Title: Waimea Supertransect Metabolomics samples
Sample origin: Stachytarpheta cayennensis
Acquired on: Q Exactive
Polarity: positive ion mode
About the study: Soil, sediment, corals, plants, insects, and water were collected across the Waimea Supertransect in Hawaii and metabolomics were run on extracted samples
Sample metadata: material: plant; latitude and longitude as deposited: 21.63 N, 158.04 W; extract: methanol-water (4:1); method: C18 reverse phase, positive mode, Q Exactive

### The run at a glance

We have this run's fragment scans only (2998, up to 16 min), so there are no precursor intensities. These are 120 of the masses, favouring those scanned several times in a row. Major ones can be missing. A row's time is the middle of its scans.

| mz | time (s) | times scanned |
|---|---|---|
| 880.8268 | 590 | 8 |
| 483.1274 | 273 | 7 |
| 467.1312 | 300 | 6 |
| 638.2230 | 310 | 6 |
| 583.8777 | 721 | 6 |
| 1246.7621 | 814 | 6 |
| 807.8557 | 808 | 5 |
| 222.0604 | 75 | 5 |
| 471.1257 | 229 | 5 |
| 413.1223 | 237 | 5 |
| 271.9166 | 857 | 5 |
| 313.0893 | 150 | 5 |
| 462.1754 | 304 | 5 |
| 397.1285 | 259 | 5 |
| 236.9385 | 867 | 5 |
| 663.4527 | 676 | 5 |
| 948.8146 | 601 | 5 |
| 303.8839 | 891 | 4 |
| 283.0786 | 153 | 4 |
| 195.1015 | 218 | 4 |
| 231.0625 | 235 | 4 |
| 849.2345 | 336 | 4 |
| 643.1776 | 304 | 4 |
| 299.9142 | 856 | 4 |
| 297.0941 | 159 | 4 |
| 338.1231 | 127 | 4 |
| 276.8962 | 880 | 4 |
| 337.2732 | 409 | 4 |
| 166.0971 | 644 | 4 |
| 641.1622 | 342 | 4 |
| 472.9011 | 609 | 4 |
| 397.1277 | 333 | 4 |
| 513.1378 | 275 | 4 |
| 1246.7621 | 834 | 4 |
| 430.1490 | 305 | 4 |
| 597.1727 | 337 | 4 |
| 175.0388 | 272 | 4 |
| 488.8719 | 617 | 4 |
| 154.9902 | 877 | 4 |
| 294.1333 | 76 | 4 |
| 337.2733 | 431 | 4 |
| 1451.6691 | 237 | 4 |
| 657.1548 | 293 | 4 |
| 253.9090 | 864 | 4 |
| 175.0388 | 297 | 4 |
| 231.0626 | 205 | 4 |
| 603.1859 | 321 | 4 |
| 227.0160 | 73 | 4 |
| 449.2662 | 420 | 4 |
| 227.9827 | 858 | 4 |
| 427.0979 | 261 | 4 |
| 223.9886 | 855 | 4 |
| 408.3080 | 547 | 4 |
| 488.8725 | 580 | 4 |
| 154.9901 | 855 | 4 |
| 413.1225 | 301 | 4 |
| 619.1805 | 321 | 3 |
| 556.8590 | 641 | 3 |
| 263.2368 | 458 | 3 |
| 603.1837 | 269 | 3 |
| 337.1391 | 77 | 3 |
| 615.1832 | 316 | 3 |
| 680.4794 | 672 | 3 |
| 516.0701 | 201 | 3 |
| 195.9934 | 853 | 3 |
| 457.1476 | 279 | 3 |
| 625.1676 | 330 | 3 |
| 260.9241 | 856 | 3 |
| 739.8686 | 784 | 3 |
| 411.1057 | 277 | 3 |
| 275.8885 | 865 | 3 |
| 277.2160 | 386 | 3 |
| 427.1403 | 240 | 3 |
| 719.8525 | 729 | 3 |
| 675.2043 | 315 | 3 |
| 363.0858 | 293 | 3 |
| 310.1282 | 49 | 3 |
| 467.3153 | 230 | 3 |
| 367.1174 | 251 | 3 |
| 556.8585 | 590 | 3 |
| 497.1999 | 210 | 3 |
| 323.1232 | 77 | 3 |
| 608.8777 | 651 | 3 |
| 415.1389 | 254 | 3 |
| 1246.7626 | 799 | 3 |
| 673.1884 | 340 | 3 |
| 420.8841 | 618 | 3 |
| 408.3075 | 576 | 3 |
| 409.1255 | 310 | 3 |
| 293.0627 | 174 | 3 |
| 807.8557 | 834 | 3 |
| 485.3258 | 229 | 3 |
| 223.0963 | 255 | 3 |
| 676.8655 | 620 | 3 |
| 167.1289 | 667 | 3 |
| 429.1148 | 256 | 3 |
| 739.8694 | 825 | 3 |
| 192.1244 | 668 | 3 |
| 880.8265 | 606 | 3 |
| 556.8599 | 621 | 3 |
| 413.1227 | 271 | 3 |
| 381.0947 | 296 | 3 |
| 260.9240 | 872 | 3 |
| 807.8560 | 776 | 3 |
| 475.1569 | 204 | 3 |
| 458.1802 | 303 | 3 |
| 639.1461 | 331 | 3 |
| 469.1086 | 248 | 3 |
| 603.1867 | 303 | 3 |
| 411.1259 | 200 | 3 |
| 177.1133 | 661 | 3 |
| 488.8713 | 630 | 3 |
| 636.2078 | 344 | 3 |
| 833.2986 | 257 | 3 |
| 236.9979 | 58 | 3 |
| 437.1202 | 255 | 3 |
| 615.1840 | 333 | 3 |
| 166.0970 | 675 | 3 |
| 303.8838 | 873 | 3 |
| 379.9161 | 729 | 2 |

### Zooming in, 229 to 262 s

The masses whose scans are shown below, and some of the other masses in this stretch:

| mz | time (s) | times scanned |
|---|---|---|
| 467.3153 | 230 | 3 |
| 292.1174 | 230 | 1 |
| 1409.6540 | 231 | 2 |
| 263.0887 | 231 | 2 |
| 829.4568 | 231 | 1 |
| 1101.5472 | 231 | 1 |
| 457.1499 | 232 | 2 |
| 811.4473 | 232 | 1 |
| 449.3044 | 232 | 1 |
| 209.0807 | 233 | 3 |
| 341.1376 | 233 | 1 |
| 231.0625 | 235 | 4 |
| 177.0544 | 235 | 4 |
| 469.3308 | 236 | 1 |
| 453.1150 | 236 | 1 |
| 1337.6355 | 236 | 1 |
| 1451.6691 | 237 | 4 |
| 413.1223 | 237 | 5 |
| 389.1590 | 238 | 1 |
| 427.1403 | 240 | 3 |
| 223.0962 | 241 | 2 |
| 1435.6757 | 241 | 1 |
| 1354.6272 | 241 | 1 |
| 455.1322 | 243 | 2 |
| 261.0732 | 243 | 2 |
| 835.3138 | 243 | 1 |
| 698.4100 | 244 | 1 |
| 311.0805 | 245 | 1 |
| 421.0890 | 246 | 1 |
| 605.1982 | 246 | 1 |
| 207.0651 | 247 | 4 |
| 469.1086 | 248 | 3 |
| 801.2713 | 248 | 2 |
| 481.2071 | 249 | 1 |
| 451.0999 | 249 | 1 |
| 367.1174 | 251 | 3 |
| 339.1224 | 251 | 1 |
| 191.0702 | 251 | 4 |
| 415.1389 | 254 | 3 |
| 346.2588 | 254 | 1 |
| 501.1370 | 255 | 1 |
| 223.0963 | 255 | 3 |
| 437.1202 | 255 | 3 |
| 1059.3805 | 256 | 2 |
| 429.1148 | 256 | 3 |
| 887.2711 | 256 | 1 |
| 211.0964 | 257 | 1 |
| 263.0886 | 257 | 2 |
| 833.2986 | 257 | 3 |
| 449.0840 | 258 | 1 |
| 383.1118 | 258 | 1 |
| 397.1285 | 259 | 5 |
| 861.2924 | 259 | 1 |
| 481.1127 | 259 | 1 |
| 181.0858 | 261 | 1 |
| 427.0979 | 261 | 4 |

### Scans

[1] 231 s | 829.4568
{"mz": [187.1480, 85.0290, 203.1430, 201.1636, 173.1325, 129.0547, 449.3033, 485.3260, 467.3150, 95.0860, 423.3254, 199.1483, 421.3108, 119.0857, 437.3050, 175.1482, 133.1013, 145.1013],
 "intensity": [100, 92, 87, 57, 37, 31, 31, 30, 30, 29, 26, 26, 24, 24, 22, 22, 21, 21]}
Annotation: Ion C42H69O16+, likely [M+H]+ of C42H68O16; structure open. Likely class: Prenol lipids.
Annotated peaks:
485.3260 C30H45O5+
467.3150 C30H43O4+
437.3050 C29H41O3+
423.3254 C29H43O2+
421.3108 C29H41O2+
203.1430 C14H19O+
201.1636 C15H21+
199.1483 C15H19+
187.1480 C14H19+
175.1482 C13H19+
173.1325 C13H17+
145.1013 C11H13+
133.1013 C10H13+
129.0547 C6H9O3+
119.0857 C9H11+
95.0860 C7H11+
85.0290 C4H5O2+

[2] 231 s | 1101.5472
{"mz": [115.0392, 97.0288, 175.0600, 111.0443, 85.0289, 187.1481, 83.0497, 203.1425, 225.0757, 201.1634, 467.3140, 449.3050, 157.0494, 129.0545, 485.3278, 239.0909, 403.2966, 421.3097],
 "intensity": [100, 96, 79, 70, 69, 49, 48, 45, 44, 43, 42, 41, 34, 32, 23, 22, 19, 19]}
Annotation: Composition C54H85O23+; not identified further.
Annotated peaks:
485.3278 C30H45O5+
449.3050 C30H41O3+
421.3097 C29H41O2+
225.0757 C11H13O5+
203.1425 C14H19O+
201.1634 C15H21+
187.1481 C14H19+
175.0600 C7H11O5+
157.0494 C7H9O4+
129.0545 C6H9O3+
115.0392 C5H7O3+
111.0443 C6H7O2+
97.0288 C5H5O2+
85.0289 C4H5O2+
83.0497 C5H7O+

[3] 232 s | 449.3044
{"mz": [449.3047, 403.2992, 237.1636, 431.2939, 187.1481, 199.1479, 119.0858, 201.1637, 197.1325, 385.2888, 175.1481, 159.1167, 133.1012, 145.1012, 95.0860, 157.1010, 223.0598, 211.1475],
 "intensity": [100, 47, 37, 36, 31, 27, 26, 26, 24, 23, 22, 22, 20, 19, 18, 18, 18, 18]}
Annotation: Composition C30H41O3+; not identified further.
Annotated peaks:
449.3047 C30H41O3+ precursor
403.2992 C29H39O+ (loss of CH2O2)
385.2888 C29H37+ (loss of CH2O2 + H2O)
237.1636 C18H21+
201.1637 C15H21+
199.1479 C15H19+
197.1325 C15H17+
187.1481 C14H19+
175.1481 C13H19+
159.1167 C12H15+
157.1010 C12H13+
145.1012 C11H13+
133.1012 C10H13+
119.0858 C9H11+
95.0860 C7H11+

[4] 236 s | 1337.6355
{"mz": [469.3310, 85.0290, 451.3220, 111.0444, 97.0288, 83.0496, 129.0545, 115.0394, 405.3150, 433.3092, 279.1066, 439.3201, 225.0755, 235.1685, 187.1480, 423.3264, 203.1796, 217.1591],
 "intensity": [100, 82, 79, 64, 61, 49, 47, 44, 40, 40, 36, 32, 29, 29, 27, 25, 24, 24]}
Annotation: Composition C63H101O30+; not identified further.
Annotated peaks:
469.3310 C30H45O4+
451.3220 C30H43O3+
423.3264 C29H43O2+
405.3150 C29H41O+
225.0755 C11H13O5+
217.1591 C15H21O+
203.1796 C15H23+
187.1480 C14H19+
129.0545 C6H9O3+
115.0394 C5H7O3+
111.0444 C6H7O2+
97.0288 C5H5O2+
85.0290 C4H5O2+
83.0496 C5H7O+

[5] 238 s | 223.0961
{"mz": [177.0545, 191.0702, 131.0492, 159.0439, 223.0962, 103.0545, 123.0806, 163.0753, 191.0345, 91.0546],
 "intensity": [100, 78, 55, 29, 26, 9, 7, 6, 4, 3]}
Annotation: Composition C12H15O4+; not identified further.
Annotated peaks:
223.0962 C12H15O4+ precursor
191.0702 C11H11O3+ (loss of CH4O)
177.0545 C10H9O3+ (loss of C2H6O)
163.0753 C10H11O2+ (loss of C2H4O2)
159.0439 C10H7O2+
131.0492 C9H7O+ (loss of C3H8O3)
123.0806 C8H11O+
103.0545 C8H7+

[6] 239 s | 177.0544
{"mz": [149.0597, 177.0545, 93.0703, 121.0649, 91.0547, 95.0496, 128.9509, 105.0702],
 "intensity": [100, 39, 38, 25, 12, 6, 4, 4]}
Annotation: Composition C10H9O3+; not identified further. Likely class: Benzofurans.
Annotated peaks:
177.0545 C10H9O3+ precursor
149.0597 C9H9O2+ (loss of CO)
121.0649 C8H9O+ (loss of C2O2)
95.0496 C6H7O+ (loss of C4H2O2)
93.0703 C7H9+ (loss of C3O3)
91.0547 C7H7+ (loss of C3H2O3)

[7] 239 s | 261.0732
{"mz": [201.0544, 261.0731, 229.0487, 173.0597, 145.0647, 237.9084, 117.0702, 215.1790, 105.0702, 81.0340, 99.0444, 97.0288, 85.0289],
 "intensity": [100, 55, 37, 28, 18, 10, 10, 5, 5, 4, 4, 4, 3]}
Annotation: Ion C12H14NaO5+, likely [M+Na]+ of C12H14O5; structure open.
Annotated peaks:
261.0731 C12H14NaO5+ precursor
201.0544 C12H9O3+
173.0597 C11H9O2+
145.0647 C10H9O+
117.0702 C9H9+
105.0702 C8H9+
81.0340 C5H5O+

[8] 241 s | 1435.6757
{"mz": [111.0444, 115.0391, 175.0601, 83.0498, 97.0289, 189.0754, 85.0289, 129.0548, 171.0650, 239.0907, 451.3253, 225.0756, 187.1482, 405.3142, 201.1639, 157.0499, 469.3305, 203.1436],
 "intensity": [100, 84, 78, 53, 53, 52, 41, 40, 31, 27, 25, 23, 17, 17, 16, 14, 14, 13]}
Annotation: Small ions: 157.0499 C7H9O4+, 129.0548 C6H9O3+, 115.0391 C5H7O3+, 111.0444 C6H7O2+, 97.0289 C5H5O2+, 85.0289 C4H5O2+, 83.0498 C5H7O+.

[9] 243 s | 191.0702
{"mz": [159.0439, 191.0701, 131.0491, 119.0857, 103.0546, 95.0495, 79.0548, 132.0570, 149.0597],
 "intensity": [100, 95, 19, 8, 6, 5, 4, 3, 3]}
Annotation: Composition C11H11O3+; not identified further.
Annotated peaks:
191.0701 C11H11O3+ precursor
159.0439 C10H7O2+ (loss of CH4O)
131.0491 C9H7O+ (loss of C2H4O2)
119.0857 C9H11+ (loss of C2O3)
103.0546 C8H7+ (loss of C3H4O3)
95.0495 C6H7O+ (loss of C5H4O2)

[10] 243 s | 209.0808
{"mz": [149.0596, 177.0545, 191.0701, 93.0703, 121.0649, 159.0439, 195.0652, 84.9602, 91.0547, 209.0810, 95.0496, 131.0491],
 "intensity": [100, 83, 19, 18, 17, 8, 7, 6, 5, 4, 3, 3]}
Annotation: Composition C11H13O4+; not identified further.
Annotated peaks:
209.0810 C11H13O4+ precursor
195.0652 C10H11O4+ (loss of CH2)
191.0701 C11H11O3+ (loss of H2O)
177.0545 C10H9O3+ (loss of CH4O)
159.0439 C10H7O2+
149.0596 C9H9O2+ (loss of C2H4O2)
121.0649 C8H9O+ (loss of C3H4O3)
93.0703 C7H9+
91.0547 C7H7+

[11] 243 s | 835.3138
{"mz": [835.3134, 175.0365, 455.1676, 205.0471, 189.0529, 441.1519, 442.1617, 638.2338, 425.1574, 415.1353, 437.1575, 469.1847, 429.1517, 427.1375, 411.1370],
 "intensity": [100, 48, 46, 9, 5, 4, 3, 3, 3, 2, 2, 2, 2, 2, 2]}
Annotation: Ion formula probably C42H52NaO16+. Another ion of the same compound would help confirm this.
Annotated peaks:
835.3134 C42H52NaO16+ precursor
469.1847 C24H30NaO8+
455.1676 C23H28NaO8+
441.1519 C22H26NaO8+
437.1575 C23H26NaO7+
429.1517 C21H26NaO8+
425.1574 C22H26NaO7+
415.1353 C29H19O3+
205.0471 C9H10NaO4+
189.0529 C9H10NaO3+
175.0365 C8H8NaO3+

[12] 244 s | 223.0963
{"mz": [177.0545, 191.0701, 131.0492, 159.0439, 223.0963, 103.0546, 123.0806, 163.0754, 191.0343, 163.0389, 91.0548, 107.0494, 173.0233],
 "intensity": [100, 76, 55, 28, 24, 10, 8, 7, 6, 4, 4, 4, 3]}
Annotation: Ion C12H15O4+, likely [M+H]+ of C12H14O4; structure open.
Candidates for C12H14O4 [M+H]+, with the chance of each:
dimethyl 2-benzylpropanedioate, COC(=O)C(Cc1ccccc1)C(=O)OC, p=0.06
dimethyl 3,3a,6,6a-tetrahydropentalene-1,4-dicarboxylate, COC(=O)C1=CCC2C(C(=O)OC)=CCC12, p=0.04
not listed, p=0.90
Annotated peaks:
223.0963 C12H15O4+ precursor
191.0701 C11H11O3+ (loss of CH4O)
177.0545 C10H9O3+ (loss of C2H6O)
163.0754 C10H11O2+ (loss of C2H4O2)
163.0389 C9H7O3+ (loss of C3H8O)
159.0439 C10H7O2+
131.0492 C9H7O+ (loss of C3H8O3)
123.0806 C8H11O+
103.0546 C8H7+

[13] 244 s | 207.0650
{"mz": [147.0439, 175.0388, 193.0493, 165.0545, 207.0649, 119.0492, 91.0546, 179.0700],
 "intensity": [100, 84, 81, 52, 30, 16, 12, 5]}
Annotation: Composition C11H11O4+; not identified further.
Annotated peaks:
207.0649 C11H11O4+ precursor
193.0493 C10H9O4+ (loss of CH2)
179.0700 C10H11O3+ (loss of CO)
175.0388 C10H7O3+ (loss of CH4O)
165.0545 C9H9O3+ (loss of C2H2O)
147.0439 C9H7O2+ (loss of C2H4O2)
119.0492 C8H7O+ (loss of C3H4O3)
91.0546 C7H7+

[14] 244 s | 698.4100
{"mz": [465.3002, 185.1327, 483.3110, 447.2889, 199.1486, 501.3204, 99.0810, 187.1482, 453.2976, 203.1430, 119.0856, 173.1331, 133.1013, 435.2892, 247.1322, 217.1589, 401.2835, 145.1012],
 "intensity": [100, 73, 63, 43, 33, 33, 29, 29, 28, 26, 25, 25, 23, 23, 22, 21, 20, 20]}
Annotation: Ion C36H60NO12+, likely [M+NH4]+ of C36H56O12; structure open.
Annotated peaks:
217.1589 C15H21O+
203.1430 C14H19O+
199.1486 C15H19+
187.1482 C14H19+
185.1327 C14H17+
173.1331 C13H17+
145.1012 C11H13+
133.1013 C10H13+
119.0856 C9H11+
99.0810 C6H11O+

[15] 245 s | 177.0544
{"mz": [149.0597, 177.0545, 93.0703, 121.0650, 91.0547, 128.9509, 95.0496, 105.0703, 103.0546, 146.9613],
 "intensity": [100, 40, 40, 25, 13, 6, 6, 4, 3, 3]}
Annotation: Composition C10H9O3+; not identified further.
Annotated peaks:
177.0545 C10H9O3+ precursor
149.0597 C9H9O2+ (loss of CO)
121.0650 C8H9O+ (loss of C2O2)
95.0496 C6H7O+ (loss of C4H2O2)
93.0703 C7H9+ (loss of C3O3)
91.0547 C7H7+ (loss of C3H2O3)

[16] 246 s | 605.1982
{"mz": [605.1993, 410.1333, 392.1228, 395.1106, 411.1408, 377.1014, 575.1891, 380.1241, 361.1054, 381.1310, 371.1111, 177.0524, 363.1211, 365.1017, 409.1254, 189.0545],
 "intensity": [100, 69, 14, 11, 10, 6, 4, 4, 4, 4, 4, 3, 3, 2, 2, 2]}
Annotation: Ion C31H34NaO11+, likely [M+Na]+ of C31H34O11; structure open.
Candidates for C31H34O11 [M+Na]+, with the chance of each:
COc1cc(C(=O)C(CO)Oc2c(OC)cc(C3Oc4c(OC)cc(C=CCO)cc4C3CO)cc2OC)ccc1O (in silico), p=0.18
not listed, p=0.82
Annotated peaks:
605.1993 C31H34NaO11+ precursor
575.1891 C30H32NaO10+ (loss of CH2O)
410.1333 C21H23NaO7+•
395.1106 C20H20NaO7+
392.1228 C21H21NaO6+•
381.1310 C20H22NaO6+
377.1014 C20H18NaO6+
371.1111 C18H20NaO7+
363.1211 C20H20NaO5+
361.1054 C20H18NaO5+
177.0524 C8H10NaO3+

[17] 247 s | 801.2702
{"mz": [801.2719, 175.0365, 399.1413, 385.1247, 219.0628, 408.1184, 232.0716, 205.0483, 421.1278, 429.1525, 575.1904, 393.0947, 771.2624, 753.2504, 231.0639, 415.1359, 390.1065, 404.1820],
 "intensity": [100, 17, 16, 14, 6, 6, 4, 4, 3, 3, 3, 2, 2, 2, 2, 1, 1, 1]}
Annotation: [M+Na]+ of C41H46O15; best candidate, uncertain: COc1cc(C(O)C(CO)Oc2ccc(C(O)C(CO)Oc3c(OC)cc(C4Oc5c(OC)cc(C=CC=O)cc5C4CO)cc3OC)cc2OC)ccc1O.
Candidates for C41H46O15 [M+Na]+, with the chance of each:
COc1cc(C(O)C(CO)Oc2ccc(C(O)C(CO)Oc3c(OC)cc(C4Oc5c(OC)cc(C=CC=O)cc5C4CO)cc3OC)cc2OC)ccc1O, p=0.61
not listed, p=0.39
Annotated peaks:
801.2719 C41H46NaO15+ precursor
771.2624 C40H44NaO14+ (loss of CH2O)
429.1525 C21H26NaO8+
415.1359 C20H24NaO8+
408.1184 C21H21NaO7+•
399.1413 C20H24NaO7+
393.0947 C20H18NaO7+
232.0716 C11H13NaO4+•
231.0639 C11H12NaO4+
219.0628 C10H12NaO4+
205.0483 C9H10NaO4+
175.0365 C8H8NaO3+

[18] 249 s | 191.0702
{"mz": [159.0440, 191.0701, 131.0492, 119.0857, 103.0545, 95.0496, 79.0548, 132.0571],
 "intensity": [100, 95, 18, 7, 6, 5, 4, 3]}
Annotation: Composition C11H11O3+; not identified further.
Annotated peaks:
191.0701 C11H11O3+ precursor
159.0440 C10H7O2+ (loss of CH4O)
131.0492 C9H7O+ (loss of C2H4O2)
119.0857 C9H11+ (loss of C2O3)
103.0545 C8H7+ (loss of C3H4O3)
95.0496 C6H7O+ (loss of C5H4O2)

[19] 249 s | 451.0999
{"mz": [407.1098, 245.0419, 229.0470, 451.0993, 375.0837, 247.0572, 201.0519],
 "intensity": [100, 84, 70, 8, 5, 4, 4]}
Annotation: Ion C22H20NaO9+, likely [M+Na]+ of C22H20O9; structure open.
Annotated peaks:
451.0993 C22H20NaO9+ precursor
407.1098 C21H20NaO7+ (loss of CO2)
375.0837 C20H16NaO6+ (loss of C2H4O3)
245.0419 C11H10NaO5+
229.0470 C11H10NaO4+

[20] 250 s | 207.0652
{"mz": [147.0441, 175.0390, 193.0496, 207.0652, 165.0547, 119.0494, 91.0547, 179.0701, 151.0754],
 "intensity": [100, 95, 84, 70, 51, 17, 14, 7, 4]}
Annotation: Composition C11H11O4+; not identified further.
Annotated peaks:
207.0652 C11H11O4+ precursor
193.0496 C10H9O4+ (loss of CH2)
179.0701 C10H11O3+ (loss of CO)
175.0390 C10H7O3+ (loss of CH4O)
165.0547 C9H9O3+ (loss of C2H2O)
151.0754 C9H11O2+ (loss of C2O2)
147.0441 C9H7O2+ (loss of C2H4O2)
119.0494 C8H7O+ (loss of C3H4O3)
91.0547 C7H7+

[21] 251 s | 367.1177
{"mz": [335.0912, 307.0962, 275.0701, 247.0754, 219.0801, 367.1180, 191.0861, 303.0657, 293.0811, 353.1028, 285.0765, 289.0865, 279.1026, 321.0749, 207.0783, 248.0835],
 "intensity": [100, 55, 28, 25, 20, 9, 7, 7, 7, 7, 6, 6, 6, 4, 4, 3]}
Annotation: Composition C21H19O6+; not identified further.
Annotated peaks:
367.1180 C21H19O6+ precursor
353.1028 C20H17O6+ (loss of CH2)
335.0912 C20H15O5+ (loss of CH4O)
307.0962 C19H15O4+ (loss of C2H4O2)
303.0657 C19H11O4+
293.0811 C18H13O4+ (loss of C3H6O2)
289.0865 C19H13O3+ (loss of C2H6O3)
285.0765 C16H13O5+ (loss of C5H6O)
279.1026 C18H15O3+ (loss of C3H4O3)
275.0701 C18H11O3+ (loss of C3H8O3)
247.0754 C17H11O2+
219.0801 C16H11O+
191.0861 C15H11+

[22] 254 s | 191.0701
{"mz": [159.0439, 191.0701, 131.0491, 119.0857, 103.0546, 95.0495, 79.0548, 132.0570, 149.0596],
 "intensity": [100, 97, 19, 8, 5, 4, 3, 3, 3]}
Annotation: Composition C11H11O3+; not identified further.
Annotated peaks:
191.0701 C11H11O3+ precursor
159.0439 C10H7O2+ (loss of CH4O)
131.0491 C9H7O+ (loss of C2H4O2)
119.0857 C9H11+ (loss of C2O3)
103.0546 C8H7+ (loss of C3H4O3)
95.0495 C6H7O+ (loss of C5H4O2)

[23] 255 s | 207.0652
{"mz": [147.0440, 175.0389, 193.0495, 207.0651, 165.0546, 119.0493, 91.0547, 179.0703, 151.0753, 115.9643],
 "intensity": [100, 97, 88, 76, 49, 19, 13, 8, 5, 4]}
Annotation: Composition C11H11O4+; not identified further.
Annotated peaks:
207.0651 C11H11O4+ precursor
193.0495 C10H9O4+ (loss of CH2)
179.0703 C10H11O3+ (loss of CO)
175.0389 C10H7O3+ (loss of CH4O)
165.0546 C9H9O3+ (loss of C2H2O)
151.0753 C9H11O2+ (loss of C2O2)
147.0440 C9H7O2+ (loss of C2H4O2)
119.0493 C8H7O+ (loss of C3H4O3)
91.0547 C7H7+

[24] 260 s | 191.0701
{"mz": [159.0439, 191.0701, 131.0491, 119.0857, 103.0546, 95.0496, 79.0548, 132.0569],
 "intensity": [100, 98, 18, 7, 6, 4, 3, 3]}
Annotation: Composition C11H11O3+; not identified further.
Annotated peaks:
191.0701 C11H11O3+ precursor
159.0439 C10H7O2+ (loss of CH4O)
131.0491 C9H7O+ (loss of C2H4O2)
119.0857 C9H11+ (loss of C2O3)
103.0546 C8H7+ (loss of C3H4O3)
95.0496 C6H7O+ (loss of C5H4O2)

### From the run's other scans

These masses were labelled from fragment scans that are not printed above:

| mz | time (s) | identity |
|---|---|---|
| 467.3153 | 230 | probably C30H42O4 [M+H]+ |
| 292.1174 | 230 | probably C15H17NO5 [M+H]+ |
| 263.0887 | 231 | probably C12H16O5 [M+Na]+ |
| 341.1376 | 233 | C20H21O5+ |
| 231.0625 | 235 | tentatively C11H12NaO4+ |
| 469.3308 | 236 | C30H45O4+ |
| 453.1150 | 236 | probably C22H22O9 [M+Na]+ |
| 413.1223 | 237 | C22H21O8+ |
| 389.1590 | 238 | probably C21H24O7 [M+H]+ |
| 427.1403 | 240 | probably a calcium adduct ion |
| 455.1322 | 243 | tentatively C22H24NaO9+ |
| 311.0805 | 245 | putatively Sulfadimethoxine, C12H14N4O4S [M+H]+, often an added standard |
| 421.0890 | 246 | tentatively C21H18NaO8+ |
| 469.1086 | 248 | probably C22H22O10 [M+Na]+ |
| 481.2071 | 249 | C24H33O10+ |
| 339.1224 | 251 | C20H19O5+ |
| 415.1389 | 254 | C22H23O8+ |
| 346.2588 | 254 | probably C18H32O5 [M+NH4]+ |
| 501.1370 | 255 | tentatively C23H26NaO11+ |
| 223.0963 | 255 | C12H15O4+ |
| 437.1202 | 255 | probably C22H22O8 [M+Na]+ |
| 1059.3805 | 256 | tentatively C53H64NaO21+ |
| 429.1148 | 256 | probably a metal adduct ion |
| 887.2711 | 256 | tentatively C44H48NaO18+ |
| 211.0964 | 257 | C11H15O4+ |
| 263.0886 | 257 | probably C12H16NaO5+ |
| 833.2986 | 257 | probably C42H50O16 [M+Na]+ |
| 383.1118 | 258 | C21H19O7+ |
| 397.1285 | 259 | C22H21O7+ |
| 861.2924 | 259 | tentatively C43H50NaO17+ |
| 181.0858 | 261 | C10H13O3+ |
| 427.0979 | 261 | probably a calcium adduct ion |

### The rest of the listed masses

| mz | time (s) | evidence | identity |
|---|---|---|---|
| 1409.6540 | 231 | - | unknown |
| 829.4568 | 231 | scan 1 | probably C42H68O16 [M+H]+ |
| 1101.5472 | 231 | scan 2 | C54H85O23+ |
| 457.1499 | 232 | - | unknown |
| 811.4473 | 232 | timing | probably [M+H-H2O]+ of the molecule that gives 829.4568 (C42H68O16) |
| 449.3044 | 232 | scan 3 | C30H41O3+ |
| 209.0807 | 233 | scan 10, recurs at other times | C11H13O4+ (perhaps background, or a peak's tail) |
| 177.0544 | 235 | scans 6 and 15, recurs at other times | C10H9O3+ (perhaps background, or a peak's tail) |
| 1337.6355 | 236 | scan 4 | C63H101O30+ |
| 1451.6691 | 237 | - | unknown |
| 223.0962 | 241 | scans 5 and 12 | probably C12H14O4 [M+H]+ |
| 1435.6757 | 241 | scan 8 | unknown |
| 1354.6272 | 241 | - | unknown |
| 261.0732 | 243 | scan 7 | probably C12H14O5 [M+Na]+ |
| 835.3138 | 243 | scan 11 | tentatively C42H52NaO16+ |
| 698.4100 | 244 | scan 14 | probably C36H56O12 [M+NH4]+ |
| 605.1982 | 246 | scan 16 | probably C31H34O11 [M+Na]+ |
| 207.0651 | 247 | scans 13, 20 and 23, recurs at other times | C11H11O4+ (perhaps background, or a peak's tail) |
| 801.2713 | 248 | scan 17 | tentatively COc1cc(C(O)C(CO)Oc2ccc(C(O)C(CO)Oc3c(OC)cc(C4Oc5c(OC)cc(C=CC=O)cc5C4CO)cc3OC)cc2OC)ccc1O, C41H46O15 [M+Na]+ |
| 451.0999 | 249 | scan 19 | probably C22H20O9 [M+Na]+ |
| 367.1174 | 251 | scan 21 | C21H19O6+ |
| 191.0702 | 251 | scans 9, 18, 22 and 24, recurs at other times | C11H11O3+ (perhaps background, or a peak's tail) |
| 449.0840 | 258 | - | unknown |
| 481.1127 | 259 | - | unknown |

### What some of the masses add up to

- At 231 s, 2 masses probably come from one molecule, C42H68O16: 829.4568 [M+H]+ and 811.4473 [M+H-H2O]+.